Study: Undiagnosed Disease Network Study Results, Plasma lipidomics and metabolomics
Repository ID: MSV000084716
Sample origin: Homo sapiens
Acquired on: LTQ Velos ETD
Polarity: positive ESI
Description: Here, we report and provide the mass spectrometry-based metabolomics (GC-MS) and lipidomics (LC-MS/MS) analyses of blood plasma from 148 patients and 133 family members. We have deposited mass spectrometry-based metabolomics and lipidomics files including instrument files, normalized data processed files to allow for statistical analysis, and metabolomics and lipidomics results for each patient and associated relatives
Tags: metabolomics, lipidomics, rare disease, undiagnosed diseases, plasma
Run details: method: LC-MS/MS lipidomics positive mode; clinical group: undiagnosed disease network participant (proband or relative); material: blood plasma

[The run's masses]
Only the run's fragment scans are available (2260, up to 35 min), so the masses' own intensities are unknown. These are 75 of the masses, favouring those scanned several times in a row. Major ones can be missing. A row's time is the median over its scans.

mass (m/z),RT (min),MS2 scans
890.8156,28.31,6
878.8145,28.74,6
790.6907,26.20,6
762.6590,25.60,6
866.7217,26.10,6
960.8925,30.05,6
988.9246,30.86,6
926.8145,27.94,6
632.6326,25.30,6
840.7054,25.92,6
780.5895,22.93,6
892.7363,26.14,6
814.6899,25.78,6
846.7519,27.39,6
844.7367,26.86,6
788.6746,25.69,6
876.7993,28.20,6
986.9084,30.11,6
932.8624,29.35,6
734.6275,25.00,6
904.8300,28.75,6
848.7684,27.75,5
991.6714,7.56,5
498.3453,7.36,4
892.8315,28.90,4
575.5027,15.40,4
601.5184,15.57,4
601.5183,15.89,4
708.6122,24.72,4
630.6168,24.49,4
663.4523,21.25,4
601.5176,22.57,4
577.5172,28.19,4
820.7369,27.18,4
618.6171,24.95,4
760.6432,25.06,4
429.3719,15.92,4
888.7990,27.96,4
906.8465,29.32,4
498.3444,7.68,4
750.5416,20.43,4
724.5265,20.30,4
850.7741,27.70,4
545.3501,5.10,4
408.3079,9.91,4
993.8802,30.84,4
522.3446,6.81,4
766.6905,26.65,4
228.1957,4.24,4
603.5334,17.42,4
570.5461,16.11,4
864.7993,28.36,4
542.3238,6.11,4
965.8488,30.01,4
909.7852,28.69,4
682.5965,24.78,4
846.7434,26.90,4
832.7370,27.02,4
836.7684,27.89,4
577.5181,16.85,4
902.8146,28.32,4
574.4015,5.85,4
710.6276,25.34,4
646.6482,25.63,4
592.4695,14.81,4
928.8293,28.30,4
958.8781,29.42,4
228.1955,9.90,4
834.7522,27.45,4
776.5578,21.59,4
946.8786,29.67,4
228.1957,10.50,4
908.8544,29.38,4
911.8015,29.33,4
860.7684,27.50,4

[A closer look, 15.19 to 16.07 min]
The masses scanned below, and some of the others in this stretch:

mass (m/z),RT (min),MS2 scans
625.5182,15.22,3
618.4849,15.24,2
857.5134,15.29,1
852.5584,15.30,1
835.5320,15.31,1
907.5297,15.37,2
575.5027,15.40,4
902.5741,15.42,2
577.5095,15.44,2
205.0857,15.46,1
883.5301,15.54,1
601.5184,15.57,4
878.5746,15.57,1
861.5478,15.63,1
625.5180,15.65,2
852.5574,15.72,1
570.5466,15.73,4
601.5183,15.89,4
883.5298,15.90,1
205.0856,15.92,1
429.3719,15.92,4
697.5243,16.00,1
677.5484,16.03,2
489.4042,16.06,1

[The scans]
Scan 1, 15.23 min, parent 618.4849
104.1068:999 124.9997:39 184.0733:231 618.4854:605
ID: Likely the lipid LPC O-26:2 (C34H68NO6P, [M+H]+). (p = 0.84).
Annotated peaks:
  618.4854: C34H69NO6P+ (precursor)
  184.0733: C5H15NO4P+
  104.1068: C5H14NO+

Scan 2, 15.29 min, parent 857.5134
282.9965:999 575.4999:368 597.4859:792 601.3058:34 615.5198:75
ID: Ion C43H79NaO13P+, likely [M+Na]+ of C43H79O13P; structure open. (p = 0.91). Class: Glycerophospholipids. This scan alone may not settle the call.
Annotated peaks:
  615.5198: C36H71O7+
  575.4999: C35H68NaO4+
  282.9965: C9H9NaO7P+

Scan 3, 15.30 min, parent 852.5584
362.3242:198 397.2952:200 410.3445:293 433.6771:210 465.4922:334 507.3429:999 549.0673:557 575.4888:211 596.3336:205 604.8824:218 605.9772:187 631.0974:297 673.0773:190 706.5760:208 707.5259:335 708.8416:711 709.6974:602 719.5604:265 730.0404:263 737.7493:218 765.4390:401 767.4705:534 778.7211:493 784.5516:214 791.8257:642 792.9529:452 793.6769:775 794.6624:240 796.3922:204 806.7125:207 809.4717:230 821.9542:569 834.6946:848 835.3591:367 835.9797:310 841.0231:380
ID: Elutes with scan 2, and together they fit one molecule, C43H79O13P, as [M+Na]+ there and [M+NH4]+ here. The ion is then C43H83NO13P+.

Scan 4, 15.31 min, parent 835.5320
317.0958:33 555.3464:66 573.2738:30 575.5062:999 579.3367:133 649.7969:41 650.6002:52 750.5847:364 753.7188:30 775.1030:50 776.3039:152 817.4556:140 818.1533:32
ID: Elutes with scan 2, and together they fit one molecule, C43H79O13P, as [M+Na]+ there and [M+H]+ here. That would make the ion C43H80O13P+.

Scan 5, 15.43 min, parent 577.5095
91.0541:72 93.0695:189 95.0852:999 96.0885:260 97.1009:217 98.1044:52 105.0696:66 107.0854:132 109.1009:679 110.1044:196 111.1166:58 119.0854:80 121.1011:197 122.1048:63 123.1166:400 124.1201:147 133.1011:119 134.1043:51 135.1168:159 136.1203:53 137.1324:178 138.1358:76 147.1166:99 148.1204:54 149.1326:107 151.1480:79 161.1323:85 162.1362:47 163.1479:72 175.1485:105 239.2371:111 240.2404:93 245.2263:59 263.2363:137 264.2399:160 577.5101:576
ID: Tentative composition C37H67O4+.

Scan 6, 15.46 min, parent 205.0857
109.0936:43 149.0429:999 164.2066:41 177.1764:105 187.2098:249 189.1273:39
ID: Tentative composition C12H13O3+. This scan alone may not settle the call. Some main peaks are unassigned, so the spectrum may be mixed.

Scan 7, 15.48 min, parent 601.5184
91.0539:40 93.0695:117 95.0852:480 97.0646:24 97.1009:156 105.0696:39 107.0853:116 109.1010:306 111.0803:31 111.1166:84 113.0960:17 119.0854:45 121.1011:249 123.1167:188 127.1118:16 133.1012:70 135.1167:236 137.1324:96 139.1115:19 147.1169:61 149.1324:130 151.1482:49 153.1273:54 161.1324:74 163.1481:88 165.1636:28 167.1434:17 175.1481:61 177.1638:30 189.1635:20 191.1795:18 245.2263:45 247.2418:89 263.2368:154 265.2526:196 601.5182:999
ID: Ion C39H69O4+, likely [M+H-H2O]+ of C39H70O5; structure open. (p = 0.84).
Annotated peaks:
  601.5182: C39H69O4+ (precursor)
  265.2526: C18H33O+
  263.2368: C18H31O+
  247.2418: C18H31+
  245.2263: C18H29+
  189.1635: C14H21+
  177.1638: C13H21+
  175.1481: C13H19+
  165.1636: C12H21+
  163.1481: C12H19+
  161.1324: C12H17+
  153.1273: C10H17O+
  151.1482: C11H19+
  149.1324: C11H17+
  147.1169: C11H15+
  137.1324: C10H17+
  135.1167: C10H15+
  133.1012: C10H13+
  123.1167: C9H15+
  121.1011: C9H13+
  119.0854: C9H11+
  111.1166: C8H15+
  111.0803: C7H11O+
  109.1010: C8H13+
  107.0853: C8H11+
  105.0696: C8H9+
  97.1009: C7H13+
  97.0646: C6H9O+
  95.0852: C7H11+
  93.0695: C7H9+
  91.0539: C7H7+

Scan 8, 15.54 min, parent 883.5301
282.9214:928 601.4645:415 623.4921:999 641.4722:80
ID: Tentatively the lipid PI 36:3 (C45H81O13P, [M+Na]+). (p = 0.53)

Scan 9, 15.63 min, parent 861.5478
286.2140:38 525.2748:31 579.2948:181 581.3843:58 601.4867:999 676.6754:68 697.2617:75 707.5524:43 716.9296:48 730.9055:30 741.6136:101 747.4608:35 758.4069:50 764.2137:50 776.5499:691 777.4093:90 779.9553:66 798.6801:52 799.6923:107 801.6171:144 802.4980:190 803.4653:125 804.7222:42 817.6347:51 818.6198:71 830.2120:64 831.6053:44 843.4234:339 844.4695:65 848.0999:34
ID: Tentative composition C45H82O13P+. This scan alone may not settle the call.

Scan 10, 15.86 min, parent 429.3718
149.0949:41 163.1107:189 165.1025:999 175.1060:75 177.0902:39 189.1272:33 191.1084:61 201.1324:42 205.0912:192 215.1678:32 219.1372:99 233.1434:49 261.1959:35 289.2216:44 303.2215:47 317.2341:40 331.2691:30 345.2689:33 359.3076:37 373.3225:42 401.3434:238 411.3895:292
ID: Composition C29H49O2+; not identified further. This scan alone may not settle the call. Some main peaks are unassigned, so the spectrum may be mixed.

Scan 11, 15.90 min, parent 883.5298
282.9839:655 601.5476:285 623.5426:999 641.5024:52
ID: Tentative composition C45H81NaO13P+. This scan alone may not settle the call.

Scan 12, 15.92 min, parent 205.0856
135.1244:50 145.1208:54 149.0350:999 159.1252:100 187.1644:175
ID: Tentative composition C12H13O3+. This scan alone may not settle the call. Some main peaks are unassigned, so the spectrum may be mixed.

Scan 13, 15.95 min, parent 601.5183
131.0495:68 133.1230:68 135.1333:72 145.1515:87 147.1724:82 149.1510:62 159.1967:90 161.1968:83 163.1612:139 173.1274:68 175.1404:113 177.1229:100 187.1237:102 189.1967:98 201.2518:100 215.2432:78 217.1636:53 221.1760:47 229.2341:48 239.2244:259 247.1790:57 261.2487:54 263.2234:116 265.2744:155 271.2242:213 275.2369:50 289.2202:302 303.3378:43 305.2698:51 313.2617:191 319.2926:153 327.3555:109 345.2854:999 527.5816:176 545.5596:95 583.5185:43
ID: Composition C39H69O4+; not identified further. This scan alone may not settle the call. Some main peaks are unassigned, so the spectrum may be mixed.

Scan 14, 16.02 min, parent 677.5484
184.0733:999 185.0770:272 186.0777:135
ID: Tentative composition C37H76N2O6P+. The selected precursor is its M+2 isotope peak. (p = 0.59)

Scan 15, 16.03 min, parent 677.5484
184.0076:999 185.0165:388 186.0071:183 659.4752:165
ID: Tentative composition C37H76N2O6P+. The selected precursor is its M+2 isotope peak.

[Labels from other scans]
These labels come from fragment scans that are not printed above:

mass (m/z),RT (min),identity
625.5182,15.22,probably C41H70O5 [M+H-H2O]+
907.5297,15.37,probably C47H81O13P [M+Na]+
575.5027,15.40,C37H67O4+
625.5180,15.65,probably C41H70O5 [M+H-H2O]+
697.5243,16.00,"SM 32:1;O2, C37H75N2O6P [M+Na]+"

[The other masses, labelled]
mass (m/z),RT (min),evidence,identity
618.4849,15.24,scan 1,"likely LPC O-26:2, C34H68NO6P [M+H]+"
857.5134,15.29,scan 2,probably C43H79O13P [M+Na]+
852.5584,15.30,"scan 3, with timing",probably [M+NH4]+ of the molecule that gives 857.5134 (C43H79O13P)
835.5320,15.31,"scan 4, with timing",probably [M+H]+ of the molecule that gives 857.5134 (C43H79O13P)
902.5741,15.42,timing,probably [M+NH4]+ of the molecule that gives 907.5297 (C47H81O13P)
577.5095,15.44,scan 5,perhaps an isotope peak of C37H67O4+
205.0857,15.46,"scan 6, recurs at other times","tentatively C12H13O3+ (the spectrum may be mixed) (perhaps background, or a peak's tail)"
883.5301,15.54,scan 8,"tentatively PI 36:3, C45H81O13P [M+Na]+"
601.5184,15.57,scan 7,probably C39H70O5 [M+H-H2O]+
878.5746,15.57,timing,probably [M+NH4]+ of the molecule that gives 883.5301 (tentatively PI 36:3)
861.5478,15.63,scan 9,tentatively C45H82O13P+
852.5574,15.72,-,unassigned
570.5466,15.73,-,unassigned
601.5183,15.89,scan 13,probably C39H69O4+ (the spectrum may be mixed)
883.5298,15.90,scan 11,tentatively C45H81NaO13P+
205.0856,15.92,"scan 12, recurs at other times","tentatively C12H13O3+ (the spectrum may be mixed) (perhaps background, or a peak's tail)"
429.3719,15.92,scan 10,probably C29H49O2+ (the spectrum may be mixed)
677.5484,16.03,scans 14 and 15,perhaps an isotope peak of C37H76N2O6P+
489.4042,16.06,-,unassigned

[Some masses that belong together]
- At 15.29 min, 3 masses probably come from one molecule, C43H79O13P: 857.5134 [M+Na]+, 835.5320 [M+H]+ and 852.5584 [M+NH4]+.
- At 15.37 min, 2 masses probably come from one molecule, C47H81O13P: 907.5297 [M+Na]+ and 902.5741 [M+NH4]+.
- At 15.54 min, 2 masses probably come from one molecule, tentatively PI 36:3 (C45H81O13P): 883.5301 [M+Na]+ and 878.5746 [M+NH4]+.